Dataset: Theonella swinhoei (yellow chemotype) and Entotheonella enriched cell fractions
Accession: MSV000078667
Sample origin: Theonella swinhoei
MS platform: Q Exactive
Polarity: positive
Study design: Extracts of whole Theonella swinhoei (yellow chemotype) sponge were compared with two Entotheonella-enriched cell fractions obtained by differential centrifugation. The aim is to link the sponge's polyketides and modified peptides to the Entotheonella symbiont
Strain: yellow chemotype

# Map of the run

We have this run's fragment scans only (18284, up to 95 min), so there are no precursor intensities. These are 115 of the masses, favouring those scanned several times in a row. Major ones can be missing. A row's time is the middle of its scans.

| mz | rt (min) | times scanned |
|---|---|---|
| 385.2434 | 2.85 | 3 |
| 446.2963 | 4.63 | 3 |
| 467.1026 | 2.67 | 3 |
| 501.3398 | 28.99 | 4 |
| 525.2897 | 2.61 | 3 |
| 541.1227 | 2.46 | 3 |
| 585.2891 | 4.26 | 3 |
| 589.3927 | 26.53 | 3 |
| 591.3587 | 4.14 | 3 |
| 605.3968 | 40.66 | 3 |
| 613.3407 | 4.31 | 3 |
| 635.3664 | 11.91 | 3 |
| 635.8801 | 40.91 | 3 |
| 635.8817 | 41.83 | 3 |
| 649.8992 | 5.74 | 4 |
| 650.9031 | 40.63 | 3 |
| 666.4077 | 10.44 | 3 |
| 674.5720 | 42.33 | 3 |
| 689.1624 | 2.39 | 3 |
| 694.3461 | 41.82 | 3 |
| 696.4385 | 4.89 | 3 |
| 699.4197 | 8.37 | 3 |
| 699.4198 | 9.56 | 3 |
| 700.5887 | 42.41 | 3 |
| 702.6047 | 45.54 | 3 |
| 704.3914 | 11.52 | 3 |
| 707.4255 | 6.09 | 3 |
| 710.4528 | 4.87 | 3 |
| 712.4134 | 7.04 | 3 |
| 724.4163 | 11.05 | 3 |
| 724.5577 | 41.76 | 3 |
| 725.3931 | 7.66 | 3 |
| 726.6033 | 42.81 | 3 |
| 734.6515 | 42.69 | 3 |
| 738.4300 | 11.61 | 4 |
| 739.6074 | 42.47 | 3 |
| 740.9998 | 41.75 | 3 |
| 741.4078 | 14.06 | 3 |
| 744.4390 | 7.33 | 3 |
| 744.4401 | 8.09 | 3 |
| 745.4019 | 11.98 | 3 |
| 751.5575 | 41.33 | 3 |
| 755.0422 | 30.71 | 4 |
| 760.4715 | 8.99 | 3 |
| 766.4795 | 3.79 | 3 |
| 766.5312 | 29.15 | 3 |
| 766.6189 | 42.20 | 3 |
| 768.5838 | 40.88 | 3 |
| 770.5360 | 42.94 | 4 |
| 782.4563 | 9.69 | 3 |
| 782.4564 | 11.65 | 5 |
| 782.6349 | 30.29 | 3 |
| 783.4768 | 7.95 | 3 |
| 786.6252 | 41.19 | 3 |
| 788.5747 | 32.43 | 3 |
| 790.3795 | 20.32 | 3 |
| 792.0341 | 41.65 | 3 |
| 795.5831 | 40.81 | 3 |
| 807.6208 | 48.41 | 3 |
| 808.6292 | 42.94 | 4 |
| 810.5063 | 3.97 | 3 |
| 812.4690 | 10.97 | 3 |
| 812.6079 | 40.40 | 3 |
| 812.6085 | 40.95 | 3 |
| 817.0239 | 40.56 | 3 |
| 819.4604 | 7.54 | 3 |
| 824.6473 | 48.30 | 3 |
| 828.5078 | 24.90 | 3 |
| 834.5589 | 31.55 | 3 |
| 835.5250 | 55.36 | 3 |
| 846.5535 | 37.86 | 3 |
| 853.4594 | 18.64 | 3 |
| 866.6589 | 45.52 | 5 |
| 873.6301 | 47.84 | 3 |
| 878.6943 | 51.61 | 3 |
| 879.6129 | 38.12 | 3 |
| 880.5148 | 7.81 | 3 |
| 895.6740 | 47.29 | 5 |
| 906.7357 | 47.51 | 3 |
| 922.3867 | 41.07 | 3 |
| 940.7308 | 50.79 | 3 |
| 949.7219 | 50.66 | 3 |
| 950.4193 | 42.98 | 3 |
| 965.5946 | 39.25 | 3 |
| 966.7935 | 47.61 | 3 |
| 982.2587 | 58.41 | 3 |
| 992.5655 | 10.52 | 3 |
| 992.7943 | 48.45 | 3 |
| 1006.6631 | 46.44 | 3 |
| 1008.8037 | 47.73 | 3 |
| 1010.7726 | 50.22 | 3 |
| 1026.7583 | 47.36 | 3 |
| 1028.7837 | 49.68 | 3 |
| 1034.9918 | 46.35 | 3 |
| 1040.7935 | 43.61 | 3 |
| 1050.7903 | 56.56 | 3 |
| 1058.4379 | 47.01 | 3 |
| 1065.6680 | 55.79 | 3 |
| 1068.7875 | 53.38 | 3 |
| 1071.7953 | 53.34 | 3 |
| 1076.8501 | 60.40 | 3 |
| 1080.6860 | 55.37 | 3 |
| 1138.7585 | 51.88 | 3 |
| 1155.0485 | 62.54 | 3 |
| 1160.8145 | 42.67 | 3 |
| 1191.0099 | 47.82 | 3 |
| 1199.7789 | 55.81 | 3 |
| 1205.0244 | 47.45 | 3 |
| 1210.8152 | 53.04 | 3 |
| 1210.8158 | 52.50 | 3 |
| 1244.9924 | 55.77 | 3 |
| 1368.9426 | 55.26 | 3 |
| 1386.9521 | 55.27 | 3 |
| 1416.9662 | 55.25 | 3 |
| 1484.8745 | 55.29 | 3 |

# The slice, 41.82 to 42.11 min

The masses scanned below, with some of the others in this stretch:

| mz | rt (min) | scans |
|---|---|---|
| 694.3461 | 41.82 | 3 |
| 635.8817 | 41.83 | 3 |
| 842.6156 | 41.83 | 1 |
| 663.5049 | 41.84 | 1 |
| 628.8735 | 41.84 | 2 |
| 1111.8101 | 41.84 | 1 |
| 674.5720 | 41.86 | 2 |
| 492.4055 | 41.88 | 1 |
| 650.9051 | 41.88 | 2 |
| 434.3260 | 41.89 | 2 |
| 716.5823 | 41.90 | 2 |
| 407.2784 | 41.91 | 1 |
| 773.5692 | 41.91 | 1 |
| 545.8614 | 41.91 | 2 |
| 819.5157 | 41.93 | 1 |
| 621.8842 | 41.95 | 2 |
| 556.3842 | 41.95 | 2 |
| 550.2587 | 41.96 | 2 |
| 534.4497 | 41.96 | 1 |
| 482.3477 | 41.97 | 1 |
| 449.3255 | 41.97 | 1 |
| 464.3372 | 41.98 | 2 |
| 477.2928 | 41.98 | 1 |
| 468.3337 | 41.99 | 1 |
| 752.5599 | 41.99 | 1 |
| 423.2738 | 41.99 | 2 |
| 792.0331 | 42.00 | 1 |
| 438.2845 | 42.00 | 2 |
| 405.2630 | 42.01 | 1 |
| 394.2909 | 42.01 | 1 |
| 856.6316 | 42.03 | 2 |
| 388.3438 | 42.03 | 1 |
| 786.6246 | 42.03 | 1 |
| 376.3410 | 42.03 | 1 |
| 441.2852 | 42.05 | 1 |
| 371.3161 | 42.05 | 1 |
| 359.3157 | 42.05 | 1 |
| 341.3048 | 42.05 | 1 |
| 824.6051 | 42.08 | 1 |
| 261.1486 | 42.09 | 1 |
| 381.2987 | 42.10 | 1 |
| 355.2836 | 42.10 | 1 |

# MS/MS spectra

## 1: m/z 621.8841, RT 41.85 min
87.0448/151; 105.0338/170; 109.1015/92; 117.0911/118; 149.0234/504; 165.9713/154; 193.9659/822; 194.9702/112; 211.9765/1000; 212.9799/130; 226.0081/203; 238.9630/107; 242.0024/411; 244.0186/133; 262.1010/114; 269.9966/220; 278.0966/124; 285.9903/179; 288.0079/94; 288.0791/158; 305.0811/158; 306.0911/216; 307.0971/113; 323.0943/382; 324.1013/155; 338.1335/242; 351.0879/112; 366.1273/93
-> By mass alone: 87.0448 C4H7O2+. No formula scored well. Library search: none.

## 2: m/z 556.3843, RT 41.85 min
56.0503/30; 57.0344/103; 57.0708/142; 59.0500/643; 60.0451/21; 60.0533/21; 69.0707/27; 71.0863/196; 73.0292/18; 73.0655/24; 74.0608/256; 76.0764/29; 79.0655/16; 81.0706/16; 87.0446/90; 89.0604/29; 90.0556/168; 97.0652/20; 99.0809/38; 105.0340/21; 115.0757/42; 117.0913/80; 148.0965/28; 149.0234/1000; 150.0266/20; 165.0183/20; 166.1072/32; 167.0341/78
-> By mass alone: 90.0556 C3H8NO2+, 87.0446 C4H7O2+, 74.0608 C3H8NO+, 71.0863 C5H11+, 59.0500 C3H7O+, 57.0708 C4H9+, 57.0344 C3H5O+. No formula scored well. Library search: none.

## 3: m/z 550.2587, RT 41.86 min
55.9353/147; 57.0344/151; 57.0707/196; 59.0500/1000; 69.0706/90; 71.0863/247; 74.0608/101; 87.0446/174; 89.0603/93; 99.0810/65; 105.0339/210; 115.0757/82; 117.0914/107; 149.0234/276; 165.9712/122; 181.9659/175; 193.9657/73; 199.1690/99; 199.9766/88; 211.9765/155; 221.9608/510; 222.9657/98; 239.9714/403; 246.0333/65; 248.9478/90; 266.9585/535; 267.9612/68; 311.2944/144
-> By mass alone: 89.0603 C4H9O2+, 87.0446 C4H7O2+, 74.0608 C3H8NO+, 71.0863 C5H11+, 69.0706 C5H9+, 59.0500 C3H7O+, 57.0707 C4H9+, 57.0344 C3H5O+. No formula scored well. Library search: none.

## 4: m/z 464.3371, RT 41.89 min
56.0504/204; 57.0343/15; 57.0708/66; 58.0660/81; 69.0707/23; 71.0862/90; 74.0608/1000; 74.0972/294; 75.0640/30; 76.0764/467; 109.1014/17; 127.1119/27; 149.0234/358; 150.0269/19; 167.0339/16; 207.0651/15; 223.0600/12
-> By mass alone: 76.0764 C3H10NO+, 74.0972 C4H12N+, 74.0608 C3H8NO+, 71.0862 C5H11+, 58.0660 C3H8N+, 57.0708 C4H9+, 56.0504 C3H6N+. No formula scored well. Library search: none.

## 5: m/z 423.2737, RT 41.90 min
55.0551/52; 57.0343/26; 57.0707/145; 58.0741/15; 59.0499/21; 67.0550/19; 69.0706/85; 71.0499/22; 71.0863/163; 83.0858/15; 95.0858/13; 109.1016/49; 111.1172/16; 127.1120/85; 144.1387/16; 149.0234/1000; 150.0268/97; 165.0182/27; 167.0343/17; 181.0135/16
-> Ion C24H39O6+, likely [M+H]+ of C24H38O6; structure open. Likely class: Benzene and substituted derivatives.
Annotated peaks: 127.1120 = C8H15O+ | 109.1016 = C8H13+ | 71.0863 = C5H11+ | 69.0706 = C5H9+ | 57.0707 = C4H9+ | 55.0551 = C4H7+
Possible structures for C24H38O6 [M+H]+ (probability): bis(2-ethyl-1-hydroxyhexyl) benzene-1,4-dicarboxylate, CCCCC(CC)C(O)OC(=O)c1ccc(C(=O)OC(O)C(CC)CCCC)cc1 (0.06) | bis(2-ethylhexyl) benzene-1,3-dicarboperoxoate, CCCCC(CC)COOC(=O)c1cccc(C(=O)OOCC(CC)CCCC)c1 (0.03) | CCCCCCCCOOC(=O)c1ccccc1C(=O)OOCCCCCCCC (in silico) (0.03) | dioctan-2-yl benzene-1,2-dicarboperoxoate, CCCCCCC(C)OOC(=O)c1ccccc1C(=O)OOC(C)CCCCCC (0.03) | something else (0.85)

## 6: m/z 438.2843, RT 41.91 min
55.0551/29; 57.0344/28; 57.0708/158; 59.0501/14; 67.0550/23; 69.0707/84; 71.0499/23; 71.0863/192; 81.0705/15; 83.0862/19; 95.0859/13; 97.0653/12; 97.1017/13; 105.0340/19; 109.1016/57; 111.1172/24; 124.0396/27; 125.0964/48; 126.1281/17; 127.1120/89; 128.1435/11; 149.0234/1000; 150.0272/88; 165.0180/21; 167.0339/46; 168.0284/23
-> Ion formula probably C24H40NO6+.
Annotated peaks: 167.0339 = C8H7O4+ | 127.1120 = C8H15O+ | 125.0964 = C8H13O+ | 109.1016 = C8H13+ | 71.0863 = C5H11+ | 69.0707 = C5H9+ | 57.0708 = C4H9+

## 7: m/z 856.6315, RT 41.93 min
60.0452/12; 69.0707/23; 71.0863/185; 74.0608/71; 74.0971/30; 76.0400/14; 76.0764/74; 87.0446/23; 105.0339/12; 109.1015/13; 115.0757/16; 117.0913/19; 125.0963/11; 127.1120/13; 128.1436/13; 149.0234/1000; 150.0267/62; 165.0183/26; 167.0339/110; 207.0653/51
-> By mass alone: 76.0764 C3H10NO+, 74.0608 C3H8NO+, 71.0863 C5H11+. No formula scored well. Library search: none.

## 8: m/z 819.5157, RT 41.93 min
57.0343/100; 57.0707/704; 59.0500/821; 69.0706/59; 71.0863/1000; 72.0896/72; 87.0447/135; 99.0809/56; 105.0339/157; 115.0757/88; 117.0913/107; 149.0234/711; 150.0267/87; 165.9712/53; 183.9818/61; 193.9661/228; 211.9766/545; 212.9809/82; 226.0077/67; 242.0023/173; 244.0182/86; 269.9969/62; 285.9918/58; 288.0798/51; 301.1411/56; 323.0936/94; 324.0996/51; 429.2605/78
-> By mass alone: 87.0447 C4H7O2+, 71.0863 C5H11+, 69.0706 C5H9+, 59.0500 C3H7O+, 57.0707 C4H9+, 57.0343 C3H5O+. No formula scored well. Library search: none.

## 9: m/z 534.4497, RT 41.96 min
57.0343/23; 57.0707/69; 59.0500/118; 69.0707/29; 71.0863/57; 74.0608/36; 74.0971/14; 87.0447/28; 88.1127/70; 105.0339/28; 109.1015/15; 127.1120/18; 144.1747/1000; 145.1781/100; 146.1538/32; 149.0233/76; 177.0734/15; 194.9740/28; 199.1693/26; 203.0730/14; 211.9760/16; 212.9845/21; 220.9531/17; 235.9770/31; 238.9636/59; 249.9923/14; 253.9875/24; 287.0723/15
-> Ion formula probably C33H60NO4+.
Annotated peaks: 144.1747 = C9H22N+ | 88.1127 = C5H14N+ | 71.0863 = C5H11+ | 59.0500 = C3H7O+ | 57.0707 = C4H9+

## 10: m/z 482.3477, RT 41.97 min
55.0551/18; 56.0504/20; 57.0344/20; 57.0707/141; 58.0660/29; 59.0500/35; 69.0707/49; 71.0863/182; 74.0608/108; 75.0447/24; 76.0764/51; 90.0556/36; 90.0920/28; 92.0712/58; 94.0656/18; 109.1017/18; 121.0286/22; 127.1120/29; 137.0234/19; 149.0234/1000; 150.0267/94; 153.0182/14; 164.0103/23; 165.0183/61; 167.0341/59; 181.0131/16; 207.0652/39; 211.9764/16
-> By mass alone: 92.0712 C3H10NO2+, 76.0764 C3H10NO+, 74.0608 C3H8NO+, 71.0863 C5H11+, 57.0707 C4H9+. No formula scored well. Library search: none.

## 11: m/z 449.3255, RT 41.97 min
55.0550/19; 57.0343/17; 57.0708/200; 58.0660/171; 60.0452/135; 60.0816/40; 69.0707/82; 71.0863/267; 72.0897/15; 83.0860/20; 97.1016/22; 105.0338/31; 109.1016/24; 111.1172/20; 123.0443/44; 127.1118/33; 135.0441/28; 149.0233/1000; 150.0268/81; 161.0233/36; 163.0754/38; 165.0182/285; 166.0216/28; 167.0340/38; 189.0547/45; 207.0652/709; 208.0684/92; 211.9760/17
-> Ion C27H45O5+, likely [M+H]+ of C27H44O5; structure open.
Annotated peaks: 207.0652 = C11H11O4+ | 189.0547 = C11H9O3+ | 165.0182 = C8H5O4+ | 123.0443 = C7H7O2+ | 71.0863 = C5H11+ | 69.0707 = C5H9+ | 57.0708 = C4H9+

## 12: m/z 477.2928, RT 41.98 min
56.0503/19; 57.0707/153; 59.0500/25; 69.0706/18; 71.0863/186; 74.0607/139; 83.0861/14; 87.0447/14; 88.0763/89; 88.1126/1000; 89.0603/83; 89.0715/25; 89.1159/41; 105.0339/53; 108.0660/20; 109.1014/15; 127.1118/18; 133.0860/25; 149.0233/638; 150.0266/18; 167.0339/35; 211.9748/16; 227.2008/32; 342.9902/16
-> By mass alone: 89.0603 C4H9O2+, 88.1126 C5H14N+, 88.0763 C4H10NO+, 74.0607 C3H8NO+, 71.0863 C5H11+, 57.0707 C4H9+. No formula scored well. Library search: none.

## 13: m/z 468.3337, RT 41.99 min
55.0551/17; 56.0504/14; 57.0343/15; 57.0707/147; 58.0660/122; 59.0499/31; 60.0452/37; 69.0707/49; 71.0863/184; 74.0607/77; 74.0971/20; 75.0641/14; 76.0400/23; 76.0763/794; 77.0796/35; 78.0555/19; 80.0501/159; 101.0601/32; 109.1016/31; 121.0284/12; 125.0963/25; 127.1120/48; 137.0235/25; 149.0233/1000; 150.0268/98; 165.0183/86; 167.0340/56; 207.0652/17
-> By mass alone: 80.0501 C5H6N+, 76.0763 C3H10NO+, 74.0607 C3H8NO+, 71.0863 C5H11+, 58.0660 C3H8N+, 57.0707 C4H9+. No formula scored well. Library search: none.

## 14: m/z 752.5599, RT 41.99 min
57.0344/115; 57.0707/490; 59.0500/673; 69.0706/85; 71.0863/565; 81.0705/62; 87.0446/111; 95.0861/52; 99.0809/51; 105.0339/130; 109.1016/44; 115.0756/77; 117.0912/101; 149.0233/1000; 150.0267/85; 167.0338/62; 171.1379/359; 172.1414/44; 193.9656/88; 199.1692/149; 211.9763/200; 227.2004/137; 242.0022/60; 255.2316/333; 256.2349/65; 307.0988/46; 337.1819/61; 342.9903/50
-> By mass alone: 87.0446 C4H7O2+, 81.0705 C6H9+, 71.0863 C5H11+, 69.0706 C5H9+, 59.0500 C3H7O+, 57.0707 C4H9+, 57.0344 C3H5O+. Ranked ion formulas (unconfirmed): C43H79NO7P+, score 0.35. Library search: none.

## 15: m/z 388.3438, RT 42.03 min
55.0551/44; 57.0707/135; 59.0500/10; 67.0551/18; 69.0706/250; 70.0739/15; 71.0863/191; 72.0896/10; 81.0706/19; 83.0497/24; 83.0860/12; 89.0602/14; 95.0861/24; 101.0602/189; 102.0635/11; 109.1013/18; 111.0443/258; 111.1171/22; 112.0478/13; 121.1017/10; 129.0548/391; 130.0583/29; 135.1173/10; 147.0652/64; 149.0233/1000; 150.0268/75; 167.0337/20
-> Ion formula probably C22H46NO4+. A better scan would help confirm this.
Annotated peaks: 147.0652 = C6H11O4+ | 129.0548 = C6H9O3+ | 111.0443 = C6H7O2+ | 101.0602 = C5H9O2+ | 71.0863 = C5H11+ | 69.0706 = C5H9+ | 57.0707 = C4H9+ | 55.0551 = C4H7+

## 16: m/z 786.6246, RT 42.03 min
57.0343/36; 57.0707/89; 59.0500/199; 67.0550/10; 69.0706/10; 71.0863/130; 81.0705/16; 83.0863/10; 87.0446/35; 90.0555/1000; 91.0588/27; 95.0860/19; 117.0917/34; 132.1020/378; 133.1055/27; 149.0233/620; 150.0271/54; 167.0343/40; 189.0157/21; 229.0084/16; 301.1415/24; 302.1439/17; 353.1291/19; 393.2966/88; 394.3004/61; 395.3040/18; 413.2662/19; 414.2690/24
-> By mass alone: 90.0555 C3H8NO2+, 71.0863 C5H11+, 59.0500 C3H7O+, 57.0707 C4H9+. No formula scored well. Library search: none.

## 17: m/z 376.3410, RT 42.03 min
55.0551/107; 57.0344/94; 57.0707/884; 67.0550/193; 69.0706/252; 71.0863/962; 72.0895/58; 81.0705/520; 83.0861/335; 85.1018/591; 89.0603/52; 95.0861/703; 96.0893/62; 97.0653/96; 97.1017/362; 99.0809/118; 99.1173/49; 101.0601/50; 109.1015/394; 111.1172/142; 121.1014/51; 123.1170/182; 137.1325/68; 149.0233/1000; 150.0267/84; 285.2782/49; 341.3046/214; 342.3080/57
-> Composition C21H46NO4+; not identified further. Likely class: Glycerolipids.
Annotated peaks: 341.3046 = C21H41O3+ (H2O + NH3 lost) | 285.2782 = C18H37O2+ (C3H9NO2 lost) | 137.1325 = C10H17+ | 123.1170 = C9H15+ | 121.1014 = C9H13+ | 111.1172 = C8H15+ | 109.1015 = C8H13+ | 101.0601 = C5H9O2+ | 99.1173 = C7H15+ | 99.0809 = C6H11O+ | 97.1017 = C7H13+ | 97.0653 = C6H9O+ | 95.0861 = C7H11+ | 85.1018 = C6H13+ | 83.0861 = C6H11+ | 81.0705 = C6H9+ | 71.0863 = C5H11+ | 69.0706 = C5H9+ | 67.0550 = C5H7+ | 57.0707 = C4H9+ | 57.0344 = C3H5O+ | 55.0551 = C4H7+

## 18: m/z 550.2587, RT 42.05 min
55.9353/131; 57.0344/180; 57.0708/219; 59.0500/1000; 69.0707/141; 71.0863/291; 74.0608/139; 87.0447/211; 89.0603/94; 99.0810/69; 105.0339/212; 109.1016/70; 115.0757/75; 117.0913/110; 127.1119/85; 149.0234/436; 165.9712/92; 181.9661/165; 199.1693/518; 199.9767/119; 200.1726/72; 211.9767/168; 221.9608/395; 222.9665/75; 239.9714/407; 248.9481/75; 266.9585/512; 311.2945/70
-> By mass alone: 89.0603 C4H9O2+, 87.0447 C4H7O2+, 74.0608 C3H8NO+, 71.0863 C5H11+, 69.0707 C5H9+, 59.0500 C3H7O+, 57.0708 C4H9+, 57.0344 C3H5O+. No formula scored well. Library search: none.

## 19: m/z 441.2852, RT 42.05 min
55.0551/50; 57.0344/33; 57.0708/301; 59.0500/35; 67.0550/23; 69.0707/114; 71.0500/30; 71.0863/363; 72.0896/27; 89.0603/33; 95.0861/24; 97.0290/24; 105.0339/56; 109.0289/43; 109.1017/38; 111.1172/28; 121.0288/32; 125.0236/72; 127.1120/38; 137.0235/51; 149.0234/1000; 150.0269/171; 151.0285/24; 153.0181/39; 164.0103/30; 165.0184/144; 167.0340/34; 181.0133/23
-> Composition C24H41O7+; not identified further. This ion alone may not settle the call.
Annotated peaks: 165.0184 = C8H5O4+ | 137.0235 = C7H5O3+ | 125.0236 = C6H5O3+ | 109.0289 = C6H5O2+ | 105.0339 = C7H5O+ | 71.0863 = C5H11+ | 69.0707 = C5H9+ | 57.0708 = C4H9+ | 55.0551 = C4H7+

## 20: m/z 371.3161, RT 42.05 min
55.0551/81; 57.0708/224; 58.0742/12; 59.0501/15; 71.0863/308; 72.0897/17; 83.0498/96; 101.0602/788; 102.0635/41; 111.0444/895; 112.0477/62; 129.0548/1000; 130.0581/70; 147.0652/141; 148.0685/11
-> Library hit: Di(2-ethylhexyl) adipate; C22H42O4; [M+H]+; CCCCC(CC)COC(=O)CCCCC(=O)OCC(CC)CCCC. No standard was run, so an isomer is possible. Belongs to Lipids and lipid-like molecules > Fatty Acyls.
Annotated peaks: 147.0652 = C6H11O4+ | 129.0548 = C6H9O3+ | 111.0444 = C6H7O2+ | 101.0602 = C5H9O2+ | 83.0498 = C5H7O+ | 71.0863 = C5H11+ | 57.0708 = C4H9+ from *CCCC | 55.0551 = C4H7+

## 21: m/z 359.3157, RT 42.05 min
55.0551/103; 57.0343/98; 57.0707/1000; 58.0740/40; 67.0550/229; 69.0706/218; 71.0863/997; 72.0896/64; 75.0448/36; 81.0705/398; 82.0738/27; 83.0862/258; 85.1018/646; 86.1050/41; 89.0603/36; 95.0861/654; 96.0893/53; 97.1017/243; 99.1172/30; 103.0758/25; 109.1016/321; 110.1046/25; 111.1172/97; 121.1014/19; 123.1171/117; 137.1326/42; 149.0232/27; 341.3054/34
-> C21H42O4, seen as [M+H]+: MG 18:0. Compound class: monoacylglycerol.
Annotated peaks: 341.3054 = C21H41O3+ (H2O lost) | 137.1326 = C10H17+ | 123.1171 = C9H15+ | 111.1172 = C8H15+ | 109.1016 = C8H13+ | 103.0758 = C5H11O2+ | 99.1172 = C7H15+ | 97.1017 = C7H13+ | 95.0861 = C7H11+ | 85.1018 = C6H13+ | 83.0862 = C6H11+ | 81.0705 = C6H9+ | 75.0448 = C3H7O2+ | 71.0863 = C5H11+ | 69.0706 = C5H9+ | 67.0550 = C5H7+ | 57.0707 = C4H9+ | 57.0343 = C3H5O+ | 55.0551 = C4H7+

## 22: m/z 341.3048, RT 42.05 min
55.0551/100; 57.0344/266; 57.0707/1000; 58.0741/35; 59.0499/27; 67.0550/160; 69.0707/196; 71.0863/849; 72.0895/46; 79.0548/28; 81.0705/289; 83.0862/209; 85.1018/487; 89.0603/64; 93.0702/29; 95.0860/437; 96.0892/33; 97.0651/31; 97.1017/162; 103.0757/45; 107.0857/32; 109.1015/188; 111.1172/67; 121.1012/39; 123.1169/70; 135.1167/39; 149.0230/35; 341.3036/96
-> Elutes with scan 21, and together they fit one molecule, C21H42O4, as [M+H]+ there and [M+H-H2O]+ here. Probably MG 18:0, C21H42O4, as [M+H-H2O]+.
Annotated peaks: 341.3036 = precursor | 123.1169 = C9H15+ | 111.1172 = C8H15+ | 109.1015 = C8H13+ | 103.0757 = C5H11O2+ | 97.1017 = C7H13+ | 95.0860 = C7H11+ | 85.1018 = C6H13+ | 83.0862 = C6H11+ | 81.0705 = C6H9+ | 71.0863 = C5H11+ | 69.0707 = C5H9+ | 67.0550 = C5H7+ | 57.0707 = C4H9+ | 57.0344 = C3H5O+ | 55.0551 = C4H7+

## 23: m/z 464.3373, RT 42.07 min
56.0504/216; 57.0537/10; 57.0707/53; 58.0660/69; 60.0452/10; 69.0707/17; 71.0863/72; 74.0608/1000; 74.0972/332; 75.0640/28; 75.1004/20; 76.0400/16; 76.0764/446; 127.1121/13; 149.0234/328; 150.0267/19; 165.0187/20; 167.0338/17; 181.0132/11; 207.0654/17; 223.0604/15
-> Ranked ion formulas (unconfirmed): C27H46NO5+, score 0.70; C24H50NO5S+, score 0.10. If right, neutral C27H45NO5, [M+H]+. Under C27H46NO5+: fragment formulas: 76.0764 C3H10NO+, 74.0972 C4H12N+, 74.0608 C3H8NO+, 71.0863 C5H11+, 58.0660 C3H8N+, 57.0707 C4H9+, 56.0504 C3H6N+. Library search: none.

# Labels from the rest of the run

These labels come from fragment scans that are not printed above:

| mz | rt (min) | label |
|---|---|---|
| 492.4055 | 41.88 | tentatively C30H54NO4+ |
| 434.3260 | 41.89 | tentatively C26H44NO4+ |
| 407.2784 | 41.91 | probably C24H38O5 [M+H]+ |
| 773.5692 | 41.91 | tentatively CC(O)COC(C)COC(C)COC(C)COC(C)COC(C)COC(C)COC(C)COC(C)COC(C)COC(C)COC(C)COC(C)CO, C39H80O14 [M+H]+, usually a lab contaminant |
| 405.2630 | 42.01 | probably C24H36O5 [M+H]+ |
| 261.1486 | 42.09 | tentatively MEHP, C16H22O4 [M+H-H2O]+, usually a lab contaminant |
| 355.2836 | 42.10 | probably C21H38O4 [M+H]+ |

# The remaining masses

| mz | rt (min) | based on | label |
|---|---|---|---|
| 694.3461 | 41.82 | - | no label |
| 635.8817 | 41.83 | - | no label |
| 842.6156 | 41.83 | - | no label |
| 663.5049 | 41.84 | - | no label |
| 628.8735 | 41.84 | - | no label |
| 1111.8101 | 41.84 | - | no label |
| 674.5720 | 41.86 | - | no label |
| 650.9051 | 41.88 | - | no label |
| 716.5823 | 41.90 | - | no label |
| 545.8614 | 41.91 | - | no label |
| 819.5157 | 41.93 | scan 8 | no label |
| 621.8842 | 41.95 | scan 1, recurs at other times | no label (perhaps background, or a peak's tail) |
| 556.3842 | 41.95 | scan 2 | no label |
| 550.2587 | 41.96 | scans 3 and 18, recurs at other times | no label (perhaps background, or a peak's tail) |
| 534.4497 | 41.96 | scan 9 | tentatively C33H60NO4+ |
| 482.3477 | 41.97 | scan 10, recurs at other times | no label (perhaps background, or a peak's tail) |
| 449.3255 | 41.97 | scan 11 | probably C27H44O5 [M+H]+ |
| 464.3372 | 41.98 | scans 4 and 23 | no label |
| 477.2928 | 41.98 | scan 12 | no label |
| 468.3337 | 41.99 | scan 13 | no label |
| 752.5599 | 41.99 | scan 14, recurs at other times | no label (perhaps background, or a peak's tail) |
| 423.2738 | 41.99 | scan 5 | probably C24H38O6 [M+H]+ |
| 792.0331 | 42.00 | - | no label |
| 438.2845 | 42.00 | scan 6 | tentatively C24H40NO6+ |
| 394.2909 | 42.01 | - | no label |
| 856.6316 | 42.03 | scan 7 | no label |
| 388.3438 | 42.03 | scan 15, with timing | probably [M+NH4]+ of the molecule that gives 371.3161 (putatively Di(2-ethylhexyl) adipate), usually a lab contaminant |
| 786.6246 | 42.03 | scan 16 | no label |
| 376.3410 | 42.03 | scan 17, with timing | probably [M+NH4]+ of the molecule that gives 359.3157 (putatively MG 18:0) |
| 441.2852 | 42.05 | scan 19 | probably C24H41O7+ |
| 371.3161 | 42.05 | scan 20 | putatively Di(2-ethylhexyl) adipate, C22H42O4 [M+H]+, usually a lab contaminant |
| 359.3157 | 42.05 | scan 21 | putatively MG 18:0, C21H42O4 [M+H]+ |
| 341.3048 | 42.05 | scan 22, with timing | probably [M+H-H2O]+ of the molecule that gives 359.3157 (putatively MG 18:0) |
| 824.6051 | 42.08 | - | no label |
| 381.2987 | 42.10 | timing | probably [M+Na]+ of the molecule that gives 359.3157 (putatively MG 18:0) |

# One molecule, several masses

- At 42.05 min, 2 masses probably come from one molecule, putatively Di(2-ethylhexyl) adipate (C22H42O4), usually a lab contaminant: 371.3161 [M+H]+ and 388.3438 [M+NH4]+.
- At 42.05 min, 4 masses probably come from one molecule, putatively MG 18:0 (C21H42O4): 359.3157 [M+H]+, 381.2987 [M+Na]+, 376.3410 [M+NH4]+ and 341.3048 [M+H-H2O]+.